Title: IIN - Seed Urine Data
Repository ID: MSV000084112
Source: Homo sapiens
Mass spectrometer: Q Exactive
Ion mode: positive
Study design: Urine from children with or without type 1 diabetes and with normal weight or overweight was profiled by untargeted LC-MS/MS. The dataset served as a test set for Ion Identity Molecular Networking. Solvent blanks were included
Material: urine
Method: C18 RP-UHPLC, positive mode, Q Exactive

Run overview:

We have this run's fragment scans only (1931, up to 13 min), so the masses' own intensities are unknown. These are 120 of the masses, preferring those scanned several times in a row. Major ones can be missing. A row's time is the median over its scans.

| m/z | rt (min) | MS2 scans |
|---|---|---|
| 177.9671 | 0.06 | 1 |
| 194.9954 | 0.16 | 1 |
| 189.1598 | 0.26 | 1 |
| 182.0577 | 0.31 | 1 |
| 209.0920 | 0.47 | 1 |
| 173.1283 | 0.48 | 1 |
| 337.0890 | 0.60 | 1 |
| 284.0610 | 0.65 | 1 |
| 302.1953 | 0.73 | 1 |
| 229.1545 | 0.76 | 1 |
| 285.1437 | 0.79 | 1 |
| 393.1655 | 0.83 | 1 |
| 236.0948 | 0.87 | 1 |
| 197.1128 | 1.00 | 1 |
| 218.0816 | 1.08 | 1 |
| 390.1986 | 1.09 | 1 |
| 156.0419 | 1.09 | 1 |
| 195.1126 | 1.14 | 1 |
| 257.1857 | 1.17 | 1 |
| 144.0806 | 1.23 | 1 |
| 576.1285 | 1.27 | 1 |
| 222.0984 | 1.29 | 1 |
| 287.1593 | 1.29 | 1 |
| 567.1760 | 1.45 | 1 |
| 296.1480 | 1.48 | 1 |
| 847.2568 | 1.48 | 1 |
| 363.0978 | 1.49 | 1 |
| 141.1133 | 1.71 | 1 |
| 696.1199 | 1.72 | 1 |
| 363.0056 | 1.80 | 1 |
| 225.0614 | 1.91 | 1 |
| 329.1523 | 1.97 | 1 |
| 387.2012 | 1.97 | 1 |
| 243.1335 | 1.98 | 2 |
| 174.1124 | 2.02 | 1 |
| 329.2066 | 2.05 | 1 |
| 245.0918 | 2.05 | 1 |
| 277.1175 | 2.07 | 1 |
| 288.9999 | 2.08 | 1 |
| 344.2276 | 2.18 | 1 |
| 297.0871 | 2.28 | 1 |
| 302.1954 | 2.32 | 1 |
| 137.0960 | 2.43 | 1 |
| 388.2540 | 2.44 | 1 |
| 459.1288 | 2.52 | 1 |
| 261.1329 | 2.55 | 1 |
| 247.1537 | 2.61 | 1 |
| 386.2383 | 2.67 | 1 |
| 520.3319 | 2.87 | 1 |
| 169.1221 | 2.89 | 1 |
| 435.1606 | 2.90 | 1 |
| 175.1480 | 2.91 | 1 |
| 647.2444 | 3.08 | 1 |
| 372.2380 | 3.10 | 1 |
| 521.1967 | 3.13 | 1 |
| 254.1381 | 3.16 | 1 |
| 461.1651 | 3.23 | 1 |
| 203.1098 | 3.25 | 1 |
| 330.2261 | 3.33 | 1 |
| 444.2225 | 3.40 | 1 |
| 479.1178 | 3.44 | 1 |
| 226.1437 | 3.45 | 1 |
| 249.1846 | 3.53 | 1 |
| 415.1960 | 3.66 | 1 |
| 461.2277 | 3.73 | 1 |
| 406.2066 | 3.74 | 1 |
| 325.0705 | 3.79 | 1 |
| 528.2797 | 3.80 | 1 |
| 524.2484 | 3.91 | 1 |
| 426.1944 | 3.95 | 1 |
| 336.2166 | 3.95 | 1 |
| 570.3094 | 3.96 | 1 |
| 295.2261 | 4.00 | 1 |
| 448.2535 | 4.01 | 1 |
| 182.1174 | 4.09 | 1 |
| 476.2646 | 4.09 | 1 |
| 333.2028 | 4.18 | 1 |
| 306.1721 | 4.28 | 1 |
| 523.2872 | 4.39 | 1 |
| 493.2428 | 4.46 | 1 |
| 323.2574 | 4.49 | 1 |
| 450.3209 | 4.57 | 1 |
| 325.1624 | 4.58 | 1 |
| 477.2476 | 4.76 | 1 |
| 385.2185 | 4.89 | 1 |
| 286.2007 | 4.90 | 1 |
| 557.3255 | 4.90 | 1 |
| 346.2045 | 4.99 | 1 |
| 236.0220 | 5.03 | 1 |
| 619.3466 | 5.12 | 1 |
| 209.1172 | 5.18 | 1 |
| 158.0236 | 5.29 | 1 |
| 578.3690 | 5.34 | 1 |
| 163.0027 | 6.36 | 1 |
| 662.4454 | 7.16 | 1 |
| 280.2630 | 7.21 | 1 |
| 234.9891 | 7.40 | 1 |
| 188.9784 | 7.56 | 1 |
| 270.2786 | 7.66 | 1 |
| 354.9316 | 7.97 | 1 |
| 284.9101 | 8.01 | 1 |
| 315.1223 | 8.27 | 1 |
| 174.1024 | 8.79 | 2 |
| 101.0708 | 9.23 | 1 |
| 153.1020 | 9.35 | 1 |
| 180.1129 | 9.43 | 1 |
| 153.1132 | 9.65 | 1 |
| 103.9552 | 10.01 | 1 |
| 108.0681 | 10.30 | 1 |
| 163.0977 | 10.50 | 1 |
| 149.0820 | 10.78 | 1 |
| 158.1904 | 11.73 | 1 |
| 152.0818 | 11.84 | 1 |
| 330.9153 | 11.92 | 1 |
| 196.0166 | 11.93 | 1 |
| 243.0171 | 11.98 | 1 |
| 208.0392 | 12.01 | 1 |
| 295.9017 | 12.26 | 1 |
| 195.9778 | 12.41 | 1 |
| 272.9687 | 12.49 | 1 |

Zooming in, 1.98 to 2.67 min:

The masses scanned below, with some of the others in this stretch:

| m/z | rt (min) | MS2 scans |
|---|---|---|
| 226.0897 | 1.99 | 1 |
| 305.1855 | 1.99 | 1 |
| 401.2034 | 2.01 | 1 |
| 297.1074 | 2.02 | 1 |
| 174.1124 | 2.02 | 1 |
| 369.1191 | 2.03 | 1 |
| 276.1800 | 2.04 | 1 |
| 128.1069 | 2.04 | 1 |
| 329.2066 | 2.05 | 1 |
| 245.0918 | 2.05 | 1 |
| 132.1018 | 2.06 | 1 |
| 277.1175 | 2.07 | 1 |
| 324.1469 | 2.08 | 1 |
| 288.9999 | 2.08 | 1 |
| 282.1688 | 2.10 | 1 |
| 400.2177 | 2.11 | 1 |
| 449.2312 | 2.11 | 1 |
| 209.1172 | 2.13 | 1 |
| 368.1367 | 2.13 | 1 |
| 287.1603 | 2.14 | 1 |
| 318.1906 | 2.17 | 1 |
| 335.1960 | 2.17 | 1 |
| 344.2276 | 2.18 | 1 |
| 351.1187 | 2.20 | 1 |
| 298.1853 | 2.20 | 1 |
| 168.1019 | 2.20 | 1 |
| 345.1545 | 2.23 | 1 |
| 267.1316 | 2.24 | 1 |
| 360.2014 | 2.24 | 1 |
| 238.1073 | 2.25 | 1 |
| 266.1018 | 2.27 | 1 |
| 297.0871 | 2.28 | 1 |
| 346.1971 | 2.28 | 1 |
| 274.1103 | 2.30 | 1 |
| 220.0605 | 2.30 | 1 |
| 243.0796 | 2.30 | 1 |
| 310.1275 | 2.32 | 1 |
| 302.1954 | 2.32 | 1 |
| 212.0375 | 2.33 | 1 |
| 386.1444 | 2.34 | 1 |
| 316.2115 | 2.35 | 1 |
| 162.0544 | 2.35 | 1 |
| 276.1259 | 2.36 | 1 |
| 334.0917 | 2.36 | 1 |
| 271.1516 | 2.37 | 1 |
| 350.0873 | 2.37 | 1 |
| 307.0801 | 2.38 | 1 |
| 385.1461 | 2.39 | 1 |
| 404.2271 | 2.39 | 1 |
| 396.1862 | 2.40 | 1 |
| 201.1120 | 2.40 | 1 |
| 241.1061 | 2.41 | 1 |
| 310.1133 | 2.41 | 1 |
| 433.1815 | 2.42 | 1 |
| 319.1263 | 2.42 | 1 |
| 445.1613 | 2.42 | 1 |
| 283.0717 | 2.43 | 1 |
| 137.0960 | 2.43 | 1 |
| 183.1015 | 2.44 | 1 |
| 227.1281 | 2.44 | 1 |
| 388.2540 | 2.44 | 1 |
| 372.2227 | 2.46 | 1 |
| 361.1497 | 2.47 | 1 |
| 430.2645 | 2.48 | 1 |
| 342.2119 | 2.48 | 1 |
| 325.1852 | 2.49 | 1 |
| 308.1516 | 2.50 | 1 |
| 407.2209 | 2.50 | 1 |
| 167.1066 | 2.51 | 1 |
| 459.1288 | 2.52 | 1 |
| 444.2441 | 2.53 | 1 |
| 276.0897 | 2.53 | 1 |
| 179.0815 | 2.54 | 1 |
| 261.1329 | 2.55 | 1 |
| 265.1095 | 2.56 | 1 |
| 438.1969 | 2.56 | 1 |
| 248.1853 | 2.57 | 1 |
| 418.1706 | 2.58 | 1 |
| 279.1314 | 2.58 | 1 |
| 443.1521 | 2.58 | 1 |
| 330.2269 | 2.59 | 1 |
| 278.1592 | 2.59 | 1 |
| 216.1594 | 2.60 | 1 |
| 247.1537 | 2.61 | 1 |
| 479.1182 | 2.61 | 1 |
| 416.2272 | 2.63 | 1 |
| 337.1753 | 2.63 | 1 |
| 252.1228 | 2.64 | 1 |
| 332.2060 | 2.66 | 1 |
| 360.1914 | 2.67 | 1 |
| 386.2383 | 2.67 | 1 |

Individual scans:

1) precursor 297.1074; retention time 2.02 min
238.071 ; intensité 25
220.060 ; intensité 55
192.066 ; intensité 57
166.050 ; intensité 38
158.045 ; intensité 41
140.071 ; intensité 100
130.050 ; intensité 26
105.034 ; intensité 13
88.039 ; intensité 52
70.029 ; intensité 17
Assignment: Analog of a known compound (CC(=O)NC(CC(=O)c1ccccc1N)C(=O)O); mass difference +46.0055, +CH2O2. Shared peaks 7, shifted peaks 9. That gives C13H16N2O6 ([M+H]+). Treat the relationship as a lead only.
Annotated peaks:
238.071: C11H12NO5+ (C2H5NO lost)
220.060: C11H10NO4+ (C2H7NO2 lost)
192.066: C10H10NO3+ (C3H7NO3 lost)
166.050: C8H8NO3+ (C5H9NO3 lost)
158.045: C6H8NO4+ (C7H9NO2 lost)
140.071: C7H10NO2+ (C6H7NO4 lost)
130.050: C5H8NO3+ (C8H9NO3 lost)
88.039: C3H6NO2+
70.029: C3H4NO+

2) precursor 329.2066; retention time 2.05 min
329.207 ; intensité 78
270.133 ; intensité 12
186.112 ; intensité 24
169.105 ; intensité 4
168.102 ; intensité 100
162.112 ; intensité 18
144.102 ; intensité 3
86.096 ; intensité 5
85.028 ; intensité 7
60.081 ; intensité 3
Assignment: Ion C16H29N2O5+, likely [M+H]+ of C16H28N2O5; structure open.
Ranked candidates for C16H28N2O5 [M+H]+:
C[N+](C)(C)CC(CC(=O)[O-])OC(=O)CCC(=O)N1CCCCC1 (in silico): 0.18
not listed: 0.82
Annotated peaks:
329.207: C16H29N2O5+ (precursor)
270.133: C13H20NO5+ (C3H9N lost)
186.112: C9H16NO3+ (C7H13NO2 lost)
168.102: C9H14NO2+ (C7H15NO3 lost)
162.112: C7H16NO3+ (C9H13NO2 lost)
86.096: C5H12N+
85.028: C4H5O2+

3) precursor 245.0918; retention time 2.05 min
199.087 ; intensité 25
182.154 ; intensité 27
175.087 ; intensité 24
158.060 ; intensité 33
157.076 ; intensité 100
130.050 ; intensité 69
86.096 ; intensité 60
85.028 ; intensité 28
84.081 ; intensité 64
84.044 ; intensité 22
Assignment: The ion is C13H13N2O3+.
Annotated peaks:
199.087: C12H11N2O+ (CH2O2 lost)
175.087: C10H11N2O+ (C3H2O2 lost)
158.060: C10H8NO+ (C3H5NO2 lost)
157.076: C10H9N2+ (C3H4O3 lost)
130.050: C5H8NO3+ (C8H5N lost)
85.028: C4H5O2+ (C9H8N2O lost)
84.044: C4H6NO+ (C9H7NO2 lost)

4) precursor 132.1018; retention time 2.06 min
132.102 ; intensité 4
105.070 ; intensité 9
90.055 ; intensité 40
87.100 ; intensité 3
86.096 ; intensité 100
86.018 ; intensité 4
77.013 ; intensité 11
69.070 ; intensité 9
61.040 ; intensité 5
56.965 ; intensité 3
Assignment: Ion C6H14NO2+, likely [M+H]+ of C6H13NO2; structure open.
Ranked candidates for C6H13NO2 [M+H]+:
Leucine, CC(C)CC(N)C(=O)O: 0.13
Isoleucine, CCC(C)C(N)C(=O)O: 0.06
not listed: 0.81
Annotated peaks:
132.102: C6H14NO2+ (precursor)
90.055: C3H8NO2+ (C3H6 lost)
86.096: C5H12N+ (CH2O2 lost)
69.070: C5H9+ (CH5NO2 lost)

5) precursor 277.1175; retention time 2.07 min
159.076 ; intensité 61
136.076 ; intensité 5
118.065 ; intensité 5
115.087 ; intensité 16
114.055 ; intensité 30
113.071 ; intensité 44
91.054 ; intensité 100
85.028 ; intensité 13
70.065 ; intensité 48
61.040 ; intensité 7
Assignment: The ion is C14H17N2O4+. Class: Carboxylic acids and derivatives.
Annotated peaks:
159.076: C6H11N2O3+ (C8H6O lost)
136.076: C8H10NO+ (C6H7NO3 lost)
118.065: C8H8N+ (C6H9NO4 lost)
115.087: C5H11N2O+ (C9H6O3 lost)
114.055: C5H8NO2+ (C9H9NO2 lost)
113.071: C5H9N2O+ (C9H8O3 lost)
91.054: C7H7+ (C7H10N2O4 lost)
85.028: C4H5O2+ (C10H12N2O2 lost)
70.065: C4H8N+

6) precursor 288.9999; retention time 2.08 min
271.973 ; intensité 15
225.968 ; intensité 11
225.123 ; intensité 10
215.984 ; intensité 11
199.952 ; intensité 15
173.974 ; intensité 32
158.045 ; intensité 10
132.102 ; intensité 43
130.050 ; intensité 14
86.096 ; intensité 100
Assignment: Losses from the precursor: NH3 to 271.973. Low-mass fragments fit 86.096 C5H12N+. No confident formula. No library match.

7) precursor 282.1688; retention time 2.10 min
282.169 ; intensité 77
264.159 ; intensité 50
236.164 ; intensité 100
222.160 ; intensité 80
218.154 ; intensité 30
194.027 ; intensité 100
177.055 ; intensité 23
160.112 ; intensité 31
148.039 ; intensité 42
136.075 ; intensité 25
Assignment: Best ion formula, uncertain: C15H24NO4+.
Annotated peaks:
282.169: C15H24NO4+ (precursor)
264.159: C15H22NO3+ (H2O lost)
236.164: C14H22NO2+ (CH2O2 lost)
218.154: C14H20NO+ (CH2O2 + H2O lost)
160.112: C11H14N+ (C4H10O4 lost)
148.039: C8H6NO2+
136.075: C8H10NO+ (C7H14O3 lost)

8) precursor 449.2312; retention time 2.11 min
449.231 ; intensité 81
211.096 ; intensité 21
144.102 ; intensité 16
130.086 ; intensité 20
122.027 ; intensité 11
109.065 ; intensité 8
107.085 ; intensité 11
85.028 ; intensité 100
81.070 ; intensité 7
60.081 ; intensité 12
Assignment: Ranked ion formulas (unconfirmed): C20H37N2O7S+, score 0.58. Assuming C20H37N2O7S+: assigned ions: 211.096 C11H15O4+, 144.102 C7H14NO2+, 130.086 C6H12NO2+, 122.027 C3H8NO2S+, 109.065 C7H9O+, 107.085 C8H11+, 85.028 C4H5O2+, 81.070 C6H9+, 60.081 C3H10N+. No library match.

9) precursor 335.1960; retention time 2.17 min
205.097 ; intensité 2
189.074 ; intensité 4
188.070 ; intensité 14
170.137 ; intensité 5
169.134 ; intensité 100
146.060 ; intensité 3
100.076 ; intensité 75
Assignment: Ion C18H27N2O4+, likely [M+H]+ of C18H26N2O4; structure open.
Annotated peaks:
188.070: C11H10NO2+ (C7H17NO2 lost)
169.134: C9H17N2O+ (C9H10O3 lost)
100.076: C5H10NO+

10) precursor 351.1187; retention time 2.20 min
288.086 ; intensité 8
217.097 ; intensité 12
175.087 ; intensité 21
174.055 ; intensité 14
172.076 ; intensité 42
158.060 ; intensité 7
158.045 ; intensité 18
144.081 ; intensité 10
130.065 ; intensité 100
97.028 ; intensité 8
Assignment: Ion C16H19N2O7+, likely [M+H]+ of C16H18N2O7; structure open.
Annotated peaks:
288.086: C15H14NO5+ (CH5NO2 lost)
217.097: C12H13N2O2+ (C4H6O5 lost)
175.087: C10H11N2O+ (C6H8O6 lost)
174.055: C10H8NO2+ (C6H11NO5 lost)
172.076: C11H10NO+ (C5H9NO6 lost)
158.060: C10H8NO+ (C6H11NO6 lost)
158.045: C6H8NO4+ (C10H11NO3 lost)
144.081: C10H10N+
130.065: C9H8N+
97.028: C5H5O2+

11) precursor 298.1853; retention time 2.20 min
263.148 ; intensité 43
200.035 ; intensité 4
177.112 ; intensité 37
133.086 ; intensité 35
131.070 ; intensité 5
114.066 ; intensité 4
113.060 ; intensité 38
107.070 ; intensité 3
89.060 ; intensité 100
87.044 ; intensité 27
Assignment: Ion C12H28NO7+, likely [M+NH4]+ of C12H24O7; structure open. Class: Organooxygen compounds.
Ranked candidates for C12H24O7 [M+NH4]+:
O=CCOCCOCCOCCOCCOCCO: 0.15
1,4,7,10,13,16-hexaoxacyclooctadecan-2-ol, OC1COCCOCCOCCOCCOCCO1: 0.08
1,4,7,10,13-pentaoxacycloheptadecane-15,16-diol, OC1COCCOCCOCCOCCOCC1O: 0.07
O=C(CCCO)OCCOCCOCCOCCO (in silico): 0.06
not listed: 0.64
Annotated peaks:
263.148: C12H23O6+ (H2O + NH3 lost)
177.112: C8H17O4+ (C4H11NO3 lost)
133.086: C6H13O3+ (C6H15NO4 lost)
131.070: C6H11O3+
113.060: C6H9O2+
89.060: C4H9O2+
87.044: C4H7O2+

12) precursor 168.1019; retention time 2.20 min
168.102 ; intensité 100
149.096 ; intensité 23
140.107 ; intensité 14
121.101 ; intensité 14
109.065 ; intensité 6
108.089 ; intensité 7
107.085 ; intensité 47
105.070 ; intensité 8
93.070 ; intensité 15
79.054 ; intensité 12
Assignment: The ion is C9H14NO2+.
Ranked candidates for C9H13NO2 [M+H]+:
Ethinamate, C#CC1(OC(N)=O)CCCCC1: 0.34
Azaspirodecanedione, O=C1CC2(CCCC2)CC(=O)N1: 0.11
not listed: 0.55
Annotated peaks:
168.102: C9H14NO2+ (precursor)
140.107: C8H14NO+ (CO lost)
109.065: C7H9O+ (C2H5NO lost)
107.085: C8H11+ (CH3NO2 lost)
105.070: C8H9+ (CH5NO2 lost)
93.070: C7H9+ (C2H5NO2 lost)
79.054: C6H7+ (C3H7NO2 lost)

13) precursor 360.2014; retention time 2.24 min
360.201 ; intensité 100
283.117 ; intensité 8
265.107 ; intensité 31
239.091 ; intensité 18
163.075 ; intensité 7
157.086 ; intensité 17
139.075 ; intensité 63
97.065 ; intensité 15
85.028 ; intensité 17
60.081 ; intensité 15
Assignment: Ion C17H30NO7+, likely [M+H]+ of C17H29NO7; structure open.
Annotated peaks:
360.201: C17H30NO7+ (precursor)
283.117: C14H19O6+
265.107: C14H17O5+
163.075: C10H11O2+
157.086: C8H13O3+
139.075: C8H11O2+
97.065: C6H9O+
85.028: C4H5O2+
60.081: C3H10N+

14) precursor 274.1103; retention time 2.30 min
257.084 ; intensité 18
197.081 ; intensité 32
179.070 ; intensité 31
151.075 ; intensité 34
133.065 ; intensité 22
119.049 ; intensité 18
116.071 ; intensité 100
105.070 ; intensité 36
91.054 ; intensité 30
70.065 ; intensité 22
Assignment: Best ion formula, uncertain: C12H20NO4S+.
Annotated peaks:
257.084: C12H17O4S+ (NH3 lost)
197.081: C10H13O4+ (C2H7NS lost)
179.070: C10H11O3+
151.075: C9H11O2+ (C3H9NO2S lost)
133.065: C9H9O+
119.049: C8H7O+
116.071: C5H10NO2+ (C7H10O2S lost)
105.070: C8H9+ (C4H11NO4S lost)
91.054: C7H7+ (C5H13NO4S lost)
70.065: C4H8N+

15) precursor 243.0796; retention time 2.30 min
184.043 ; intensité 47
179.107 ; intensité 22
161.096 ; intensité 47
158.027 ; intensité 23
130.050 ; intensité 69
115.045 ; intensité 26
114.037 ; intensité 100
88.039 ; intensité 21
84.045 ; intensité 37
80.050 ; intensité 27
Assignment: Best ion formula, uncertain: C10H15N2O3S+.
Annotated peaks:
184.043: C8H10NO2S+ (C2H5NO lost)
158.027: C6H8NO2S+ (C4H7NO lost)
130.050: C5H8NO3+ (C5H7NS lost)
114.037: C5H8NS+ (C5H7NO3 lost)
88.039: C3H6NO2+ (C7H9NOS lost)
84.045: C4H6NO+ (C6H9NO2S lost)
80.050: C5H6N+ (C5H9NO3S lost)

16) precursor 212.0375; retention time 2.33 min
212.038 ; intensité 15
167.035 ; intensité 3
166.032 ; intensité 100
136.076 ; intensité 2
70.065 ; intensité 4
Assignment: Ion C9H10NO3S+, likely [M+H]+ of C9H9NO3S; structure open.
Ranked candidates for C9H9NO3S [M+H]+:
Cc1ccc(O)c2[n+]1C(C(=O)[O-])CS2: 0.14
7-hydroxy-5-hydroxymethyl-2h-benzo[1,4]thiazin-3-one, O=C1CSc2cc(O)cc(CO)c2N1: 0.05
not listed: 0.81
Annotated peaks:
212.038: C9H10NO3S+ (precursor)
166.032: C8H8NOS+ (CH2O2 lost)

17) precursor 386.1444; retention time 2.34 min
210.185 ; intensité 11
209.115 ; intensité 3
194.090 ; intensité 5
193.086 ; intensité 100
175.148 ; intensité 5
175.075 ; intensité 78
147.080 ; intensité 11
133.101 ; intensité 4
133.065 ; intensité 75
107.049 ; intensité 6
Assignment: Ion C17H24NO9+, likely [M+NH4]+ of C17H20O9; structure open.
Annotated peaks:
193.086: C11H13O3+ (C6H11NO6 lost)
175.148: C13H19+
175.075: C11H11O2+
147.080: C10H11O+
133.101: C10H13+
133.065: C9H9O+
107.049: C7H7O+

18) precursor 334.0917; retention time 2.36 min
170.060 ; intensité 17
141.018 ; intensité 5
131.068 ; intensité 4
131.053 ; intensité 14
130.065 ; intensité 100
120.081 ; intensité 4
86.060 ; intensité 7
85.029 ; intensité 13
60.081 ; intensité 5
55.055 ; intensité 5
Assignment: The ion is C16H16NO7+.
Ranked candidates for C16H17NO8 [M+H-H2O]+:
Indolylacetylglucuronide, O=C(Cc1c[nH]c2ccccc12)OC1OC(C(=O)O)C(O)C(O)C1O: 0.07
O=C(O)Cc1cn(C2OC(C(=O)O)C(O)C(O)C2O)c2ccccc12 (in silico): 0.04
not listed: 0.89
Annotated peaks:
170.060: C11H8NO+ (C5H8O6 lost)
141.018: C6H5O4+ (C10H11NO3 lost)
130.065: C9H8N+
120.081: C8H10N+
86.060: C4H8NO+
85.029: C4H5O2+
55.055: C4H7+

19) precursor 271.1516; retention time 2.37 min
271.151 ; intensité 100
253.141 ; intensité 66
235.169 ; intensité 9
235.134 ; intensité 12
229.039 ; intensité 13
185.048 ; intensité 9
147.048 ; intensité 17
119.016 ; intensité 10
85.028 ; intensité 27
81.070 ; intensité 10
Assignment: Losses from the precursor: H2O to 253.141. Low-mass fragments fit 81.070 C6H9+. No confident formula. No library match.

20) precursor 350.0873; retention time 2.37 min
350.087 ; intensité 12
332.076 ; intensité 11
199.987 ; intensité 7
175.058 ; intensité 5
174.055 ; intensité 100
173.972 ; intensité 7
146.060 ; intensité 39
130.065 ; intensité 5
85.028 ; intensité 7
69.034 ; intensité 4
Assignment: Ion C16H16NO8+, likely [M+H]+ of C16H15NO8; structure open.
Annotated peaks:
350.087: C16H16NO8+ (precursor)
332.076: C16H14NO7+ (H2O lost)
174.055: C10H8NO2+ (C6H8O6 lost)
146.060: C9H8NO+
130.065: C9H8N+
85.028: C4H5O2+
69.034: C4H5O+

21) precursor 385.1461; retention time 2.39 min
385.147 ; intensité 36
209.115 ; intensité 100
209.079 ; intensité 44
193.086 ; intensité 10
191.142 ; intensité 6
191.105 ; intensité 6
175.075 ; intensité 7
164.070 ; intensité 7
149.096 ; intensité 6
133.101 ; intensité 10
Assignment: Ion C16H26NaO9+, likely [M+Na]+ of C16H26O9; structure open.
Annotated peaks:
385.147: C16H26NaO9+ (precursor)
209.115: C10H18NaO3+ (C6H8O6 lost)
209.079: C9H14NaO4+ (C7H12O5 lost)
193.086: C11H13O3+
191.142: C13H19O+ (C3H7NaO8 lost)
191.105: C10H16NaO2+ (C6H10O7 lost)
175.075: C11H11O2+
149.096: C10H13O+
133.101: C10H13+

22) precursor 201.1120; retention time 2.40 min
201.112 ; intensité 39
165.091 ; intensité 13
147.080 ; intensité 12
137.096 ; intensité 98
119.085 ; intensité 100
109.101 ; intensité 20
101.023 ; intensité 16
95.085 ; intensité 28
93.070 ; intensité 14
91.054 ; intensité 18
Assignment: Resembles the [M+H]+ spectrum of Azelaic acid (O=C(O)CCCCCCCC(=O)O, m/z 189.1121); the precursor differs by +C. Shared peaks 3, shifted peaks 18. Ion C10H17O4+, neutral C10H16O4. The formula is firmer than the structure.
Annotated peaks:
201.112: C10H17O4+ (precursor)
165.091: C10H13O2+ (2 H2O lost)
147.080: C10H11O+ (3 H2O lost)
137.096: C9H13O+ (CH2O2 + H2O lost)
119.085: C9H11+
109.101: C8H13+ (C2H4O4 lost)
95.085: C7H11+ (C3H6O4 lost)
93.070: C7H9+ (C3H8O4 lost)
91.054: C7H7+

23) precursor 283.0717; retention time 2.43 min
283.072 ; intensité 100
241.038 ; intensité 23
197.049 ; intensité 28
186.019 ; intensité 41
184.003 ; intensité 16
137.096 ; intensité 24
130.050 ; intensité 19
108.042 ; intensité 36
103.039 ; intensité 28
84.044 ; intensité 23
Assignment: Best ion formula, uncertain: C10H16N2NaO4S+.
Annotated peaks:
283.072: C10H16N2NaO4S+ (precursor)
186.019: C5H9NNaO3S+ (C5H7NO lost)
184.003: C5H7NNaO3S+ (C5H9NO lost)
137.096: C9H13O+ (CH3N2NaO3S lost)
130.050: C5H8NO3+ (C5H8NNaOS lost)
108.042: C4H7NNaO+ (C6H9NO3S lost)
103.039: C4H7O3+ (C6H9N2NaOS lost)
84.044: C4H6NO+ (C6H10NNaO3S lost)

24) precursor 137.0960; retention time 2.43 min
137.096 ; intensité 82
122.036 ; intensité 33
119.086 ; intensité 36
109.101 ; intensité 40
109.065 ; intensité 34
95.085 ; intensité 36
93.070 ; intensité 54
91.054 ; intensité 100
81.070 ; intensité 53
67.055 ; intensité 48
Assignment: The ion is C9H13O+.
Annotated peaks:
137.096: C9H13O+ (precursor)
119.086: C9H11+ (H2O lost)
109.101: C8H13+ (CO lost)
109.065: C7H9O+ (C2H4 lost)
95.085: C7H11+ (C2H2O lost)
93.070: C7H9+ (C2H4O lost)
91.054: C7H7+ (C2H6O lost)
81.070: C6H9+ (C3H4O lost)
67.055: C5H7+ (C4H6O lost)

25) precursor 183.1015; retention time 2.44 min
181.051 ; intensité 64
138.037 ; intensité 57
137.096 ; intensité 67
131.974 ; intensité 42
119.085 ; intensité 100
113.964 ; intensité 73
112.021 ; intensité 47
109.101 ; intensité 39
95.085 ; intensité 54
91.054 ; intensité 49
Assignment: Comes out with scan 22, and the two masses fit one molecule, C10H16O4, as [M+H]+ there and [M+H-H2O]+ here. That would make the ion C10H15O3+.
Annotated peaks:
137.096: C9H13O+ (CH2O2 lost)
119.085: C9H11+ (CH2O2 + H2O lost)
109.101: C8H13+ (C2H2O3 lost)
95.085: C7H11+ (C3H4O3 lost)
91.054: C7H7+ (C3H8O3 lost)

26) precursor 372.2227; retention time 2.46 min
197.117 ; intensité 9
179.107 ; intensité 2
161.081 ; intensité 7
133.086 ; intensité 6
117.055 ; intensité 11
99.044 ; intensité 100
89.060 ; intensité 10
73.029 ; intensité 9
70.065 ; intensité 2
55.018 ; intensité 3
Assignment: Ion C15H34NO9+, likely [M+NH4]+ of C15H30O9; structure open. Class: Carboxylic acids and derivatives.
Annotated peaks:
197.117: C11H17O3+
161.081: C7H13O4+
133.086: C6H13O3+
117.055: C5H9O3+
99.044: C5H7O2+
89.060: C4H9O2+
73.029: C3H5O2+

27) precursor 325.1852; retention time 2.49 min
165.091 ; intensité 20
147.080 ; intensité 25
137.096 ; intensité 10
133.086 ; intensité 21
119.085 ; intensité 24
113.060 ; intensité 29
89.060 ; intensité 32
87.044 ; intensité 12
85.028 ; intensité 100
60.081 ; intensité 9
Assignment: Ion C14H29O8+, likely [M+H]+ of C14H28O8; structure open.
Ranked candidates for C14H28O8 [M+H]+:
formylmethyl hexaethylene glycol, O=CCOCCOCCOCCOCCOCCOCCO: 0.27
not listed: 0.73
Annotated peaks:
165.091: C10H13O2+
147.080: C10H11O+
137.096: C9H13O+
133.086: C6H13O3+ (C8H16O5 lost)
119.085: C9H11+
113.060: C6H9O2+
89.060: C4H9O2+
87.044: C4H7O2+
85.028: C4H5O2+

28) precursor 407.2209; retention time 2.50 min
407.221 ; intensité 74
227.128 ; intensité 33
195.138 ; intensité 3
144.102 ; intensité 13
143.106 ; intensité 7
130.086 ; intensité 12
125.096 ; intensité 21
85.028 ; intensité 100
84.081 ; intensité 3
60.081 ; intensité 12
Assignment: Ion C18H35N2O6S+, likely [M+H]+ of C18H34N2O6S; structure open.
Ranked candidates for C18H34N2O6S [M+H]+:
CCCCCC(CC(=O)OC(CC(=O)[O-])C[N+](C)(C)C)SCC(N)C(=O)O (in silico): 0.19
not listed: 0.81
Annotated peaks:
407.221: C18H35N2O6S+ (precursor)
227.128: C12H19O4+ (C6H16N2O2S lost)
144.102: C7H14NO2+
143.106: C8H15O2+
130.086: C6H12NO2+
125.096: C8H13O+
85.028: C4H5O2+
60.081: C3H10N+

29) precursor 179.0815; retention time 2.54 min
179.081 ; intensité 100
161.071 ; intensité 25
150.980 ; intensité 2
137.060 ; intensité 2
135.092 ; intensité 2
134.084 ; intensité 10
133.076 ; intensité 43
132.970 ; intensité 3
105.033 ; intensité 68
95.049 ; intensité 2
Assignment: The ion is C9H11N2O2+.
Annotated peaks:
179.081: C9H11N2O2+ (precursor)
161.071: C9H9N2O+ (H2O lost)
134.084: C8H10N2+•
133.076: C8H9N2+ (CH2O2 lost)
105.033: C7H5O+ (C2H6N2O lost)

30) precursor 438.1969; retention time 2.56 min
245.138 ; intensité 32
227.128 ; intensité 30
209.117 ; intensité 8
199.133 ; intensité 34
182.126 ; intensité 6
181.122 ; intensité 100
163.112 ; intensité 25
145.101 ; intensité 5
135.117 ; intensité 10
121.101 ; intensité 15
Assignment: Ion C18H32NO11+, likely [M+NH4]+ of C18H28O11; structure open.
Annotated peaks:
245.138: C12H21O5+ (C6H11NO6 lost)
227.128: C12H19O4+
209.117: C12H17O3+
199.133: C11H19O3+
181.122: C11H17O2+
163.112: C11H15O+
145.101: C11H13+
135.117: C10H15+
121.101: C9H13+

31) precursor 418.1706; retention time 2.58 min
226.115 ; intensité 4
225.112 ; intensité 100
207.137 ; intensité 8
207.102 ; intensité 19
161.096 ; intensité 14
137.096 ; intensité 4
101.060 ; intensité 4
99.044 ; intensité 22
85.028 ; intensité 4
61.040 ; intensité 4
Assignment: Ion C18H28NO10+, likely [M+NH4]+ of C18H24O10; structure open.
Annotated peaks:
225.112: C12H17O4+ (C6H11NO6 lost)
207.137: C13H19O2+
207.102: C12H15O3+
161.096: C11H13O+
99.044: C5H7O2+
85.028: C4H5O2+

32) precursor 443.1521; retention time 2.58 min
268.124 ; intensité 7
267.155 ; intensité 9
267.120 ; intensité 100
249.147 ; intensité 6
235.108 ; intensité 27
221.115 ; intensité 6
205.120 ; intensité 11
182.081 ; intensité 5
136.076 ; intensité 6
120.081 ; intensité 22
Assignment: Elutes with scan 30, and together they fit one molecule, C18H28O11, as [M+NH4]+ there and [M+Na]+ here. Going by this scan only: Losses from the precursor: C6H8O6 to 267.120. Low-mass fragments fit 136.076 C8H10NO+, 120.081 C8H10N+. No confident formula. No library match.

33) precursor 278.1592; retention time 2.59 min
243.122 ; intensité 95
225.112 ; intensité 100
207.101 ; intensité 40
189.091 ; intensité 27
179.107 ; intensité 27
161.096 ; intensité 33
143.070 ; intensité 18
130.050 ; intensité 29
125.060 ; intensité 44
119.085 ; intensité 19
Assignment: The ion is C12H24NO6+.
Annotated peaks:
243.122: C12H19O5+ (H2O + NH3 lost)
225.112: C12H17O4+ (2 H2O + NH3 lost)
207.101: C12H15O3+
189.091: C12H13O2+
179.107: C11H15O2+
161.096: C11H13O+
143.070: C7H11O3+ (C5H13NO3 lost)
125.060: C7H9O2+
119.085: C9H11+

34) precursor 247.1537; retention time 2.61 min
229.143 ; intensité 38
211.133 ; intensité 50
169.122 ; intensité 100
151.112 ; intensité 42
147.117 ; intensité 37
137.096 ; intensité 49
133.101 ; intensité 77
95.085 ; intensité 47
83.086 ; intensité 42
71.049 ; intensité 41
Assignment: Formula C12H22O5 ([M+H]+), rings plus double bonds: 2. No structure assigned.
Annotated peaks:
229.143: C12H21O4+ (H2O lost)
211.133: C12H19O3+ (2 H2O lost)
169.122: C10H17O2+ (C2H6O3 lost)
151.112: C10H15O+
147.117: C11H15+
137.096: C9H13O+
133.101: C10H13+
95.085: C7H11+ (C5H12O5 lost)
83.086: C6H11+ (C6H12O5 lost)
71.049: C4H7O+ (C8H16O4 lost)

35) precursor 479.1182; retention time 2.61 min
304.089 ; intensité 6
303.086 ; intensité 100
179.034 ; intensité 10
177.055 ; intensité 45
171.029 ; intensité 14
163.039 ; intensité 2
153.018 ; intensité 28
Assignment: The ion is C22H23O12+.
Annotated peaks:
303.086: C16H15O6+ (C6H8O6 lost)
179.034: C9H7O4+
177.055: C10H9O3+
171.029: C7H7O5+
153.018: C7H5O4+

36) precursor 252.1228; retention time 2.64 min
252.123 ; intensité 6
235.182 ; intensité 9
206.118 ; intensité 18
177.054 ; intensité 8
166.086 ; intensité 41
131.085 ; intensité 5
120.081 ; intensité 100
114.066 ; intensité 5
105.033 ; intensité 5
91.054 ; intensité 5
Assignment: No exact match. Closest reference: 2-pentanamido-3-phenylpropanoic acid, CCCCC(=O)NC(Cc1ccccc1)C(=O)O ([M+H]+ 250.1438), shifted by +1.9793 (+O -CH2). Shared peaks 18, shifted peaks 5. Ion C13H18NO4+, neutral C13H17NO4. Treat the relationship as a lead only.
Annotated peaks:
252.123: C13H18NO4+ (precursor)
206.118: C12H16NO2+ (CH2O2 lost)
166.086: C9H12NO2+ (C4H6O2 lost)
131.085: C10H11+ (C3H7NO4 lost)
120.081: C8H10N+ (C5H8O4 lost)
105.033: C7H5O+ (C6H13NO3 lost)
91.054: C7H7+ (C6H11NO4 lost)

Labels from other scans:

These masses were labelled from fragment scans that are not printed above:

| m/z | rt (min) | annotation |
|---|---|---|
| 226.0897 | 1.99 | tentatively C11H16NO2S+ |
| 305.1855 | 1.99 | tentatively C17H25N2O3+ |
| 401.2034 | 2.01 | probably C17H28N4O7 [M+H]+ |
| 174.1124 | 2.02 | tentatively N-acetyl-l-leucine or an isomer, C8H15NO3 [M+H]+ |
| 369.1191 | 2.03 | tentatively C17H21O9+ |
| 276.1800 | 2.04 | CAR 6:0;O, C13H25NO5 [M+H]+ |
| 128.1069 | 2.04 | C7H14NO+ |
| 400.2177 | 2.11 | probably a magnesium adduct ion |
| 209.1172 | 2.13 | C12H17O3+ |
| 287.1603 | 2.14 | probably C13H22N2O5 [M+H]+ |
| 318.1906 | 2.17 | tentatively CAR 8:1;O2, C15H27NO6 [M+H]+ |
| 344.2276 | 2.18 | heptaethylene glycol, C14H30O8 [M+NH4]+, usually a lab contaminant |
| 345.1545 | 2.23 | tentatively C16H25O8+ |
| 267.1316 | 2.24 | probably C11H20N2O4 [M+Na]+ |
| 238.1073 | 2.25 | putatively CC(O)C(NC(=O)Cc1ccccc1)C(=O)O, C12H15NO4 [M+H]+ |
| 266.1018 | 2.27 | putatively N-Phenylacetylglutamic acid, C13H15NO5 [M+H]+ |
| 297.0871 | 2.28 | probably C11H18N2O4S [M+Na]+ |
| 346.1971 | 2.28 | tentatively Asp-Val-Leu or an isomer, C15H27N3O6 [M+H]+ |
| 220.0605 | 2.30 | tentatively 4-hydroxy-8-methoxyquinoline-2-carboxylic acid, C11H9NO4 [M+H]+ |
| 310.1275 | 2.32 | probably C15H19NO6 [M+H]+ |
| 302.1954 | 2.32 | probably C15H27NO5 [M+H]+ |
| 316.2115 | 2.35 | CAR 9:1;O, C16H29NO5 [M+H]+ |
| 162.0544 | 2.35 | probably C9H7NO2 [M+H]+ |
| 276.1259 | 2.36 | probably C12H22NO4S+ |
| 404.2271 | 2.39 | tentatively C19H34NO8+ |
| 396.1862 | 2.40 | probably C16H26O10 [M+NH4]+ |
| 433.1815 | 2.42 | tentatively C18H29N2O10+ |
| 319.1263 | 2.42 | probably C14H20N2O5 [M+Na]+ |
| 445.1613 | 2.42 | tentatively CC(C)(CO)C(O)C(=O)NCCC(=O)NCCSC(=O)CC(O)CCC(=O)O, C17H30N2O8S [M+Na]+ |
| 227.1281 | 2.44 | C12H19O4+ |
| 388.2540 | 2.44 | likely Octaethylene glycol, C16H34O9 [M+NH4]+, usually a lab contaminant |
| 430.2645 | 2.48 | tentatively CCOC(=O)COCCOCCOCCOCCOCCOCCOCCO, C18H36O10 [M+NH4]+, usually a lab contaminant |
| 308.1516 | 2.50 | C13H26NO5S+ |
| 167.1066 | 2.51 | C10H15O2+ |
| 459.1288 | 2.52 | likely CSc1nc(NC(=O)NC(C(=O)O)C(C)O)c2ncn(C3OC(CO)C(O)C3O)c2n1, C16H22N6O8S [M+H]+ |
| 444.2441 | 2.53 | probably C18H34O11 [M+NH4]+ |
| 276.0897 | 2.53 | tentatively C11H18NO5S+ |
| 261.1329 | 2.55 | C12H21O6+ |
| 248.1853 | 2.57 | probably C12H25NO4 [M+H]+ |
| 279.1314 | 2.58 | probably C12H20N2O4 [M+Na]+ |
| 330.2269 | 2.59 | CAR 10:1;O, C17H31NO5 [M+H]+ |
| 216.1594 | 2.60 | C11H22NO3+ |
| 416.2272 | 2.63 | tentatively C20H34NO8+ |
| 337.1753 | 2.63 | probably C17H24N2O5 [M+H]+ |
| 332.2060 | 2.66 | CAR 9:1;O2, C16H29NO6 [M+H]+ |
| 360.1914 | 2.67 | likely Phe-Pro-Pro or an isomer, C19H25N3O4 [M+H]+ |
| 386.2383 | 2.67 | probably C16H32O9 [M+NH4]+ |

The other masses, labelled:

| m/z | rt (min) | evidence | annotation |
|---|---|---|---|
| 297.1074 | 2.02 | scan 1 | probably C13H16N2O6 [M+H]+ |
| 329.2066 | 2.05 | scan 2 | probably C16H28N2O5 [M+H]+ |
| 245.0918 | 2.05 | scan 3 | C13H13N2O3+ |
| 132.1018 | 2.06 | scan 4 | probably C6H13NO2 [M+H]+ |
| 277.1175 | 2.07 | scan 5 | C14H17N2O4+ |
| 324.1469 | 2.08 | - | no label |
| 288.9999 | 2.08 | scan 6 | no label |
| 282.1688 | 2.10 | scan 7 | tentatively C15H24NO4+ |
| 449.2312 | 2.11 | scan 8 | no label |
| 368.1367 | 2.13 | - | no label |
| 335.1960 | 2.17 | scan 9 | probably C18H26N2O4 [M+H]+ |
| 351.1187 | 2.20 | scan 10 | probably C16H18N2O7 [M+H]+ |
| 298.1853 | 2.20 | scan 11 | probably C12H24O7 [M+NH4]+ |
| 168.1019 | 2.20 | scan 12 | C9H14NO2+ |
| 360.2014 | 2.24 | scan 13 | probably C17H29NO7 [M+H]+ |
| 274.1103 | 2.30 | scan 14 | tentatively C12H20NO4S+ |
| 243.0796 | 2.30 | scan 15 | tentatively C10H15N2O3S+ |
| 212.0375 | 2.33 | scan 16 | probably C9H9NO3S [M+H]+ |
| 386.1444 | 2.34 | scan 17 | probably C17H20O9 [M+NH4]+ |
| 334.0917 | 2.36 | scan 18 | C16H16NO7+ |
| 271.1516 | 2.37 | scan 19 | no label |
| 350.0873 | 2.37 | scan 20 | probably C16H15NO8 [M+H]+ |
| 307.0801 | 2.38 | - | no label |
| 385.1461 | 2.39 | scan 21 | probably C16H26O9 [M+Na]+ |
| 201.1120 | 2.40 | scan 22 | probably C10H16O4 [M+H]+ |
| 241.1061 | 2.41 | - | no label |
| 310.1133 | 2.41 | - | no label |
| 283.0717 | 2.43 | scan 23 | tentatively C10H16N2NaO4S+ |
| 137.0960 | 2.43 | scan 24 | C9H13O+ |
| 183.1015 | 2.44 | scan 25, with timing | probably [M+H-H2O]+ of the molecule that gives 201.1120 (C10H16O4) |
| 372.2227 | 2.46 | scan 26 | probably C15H30O9 [M+NH4]+ |
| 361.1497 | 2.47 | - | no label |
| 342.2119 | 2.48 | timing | probably [M+NH4]+ of the molecule that gives 325.1852 (C14H28O8) |
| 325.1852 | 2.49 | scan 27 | probably C14H28O8 [M+H]+ |
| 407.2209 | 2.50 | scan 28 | probably C18H34N2O6S [M+H]+ |
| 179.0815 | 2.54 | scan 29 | C9H11N2O2+ |
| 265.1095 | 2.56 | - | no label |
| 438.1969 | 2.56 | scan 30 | probably C18H28O11 [M+NH4]+ |
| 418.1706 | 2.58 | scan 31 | probably C18H24O10 [M+NH4]+ |
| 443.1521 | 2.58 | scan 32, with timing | probably [M+Na]+ of the molecule that gives 438.1969 (C18H28O11) |
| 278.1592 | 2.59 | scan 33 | C12H24NO6+ |
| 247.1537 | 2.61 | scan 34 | probably C12H22O5 [M+H]+ |
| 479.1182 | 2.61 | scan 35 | C22H23O12+ |
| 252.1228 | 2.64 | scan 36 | probably C13H17NO4 [M+H]+ |

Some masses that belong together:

- At 2.40 min, 2 masses probably come from one molecule, C10H16O4: 201.1120 [M+H]+ and 183.1015 [M+H-H2O]+.
- At 2.49 min, 2 masses probably come from one molecule, C14H28O8: 325.1852 [M+H]+ and 342.2119 [M+NH4]+.
- At 2.56 min, 2 masses probably come from one molecule, C18H28O11: 438.1969 [M+NH4]+ and 443.1521 [M+Na]+.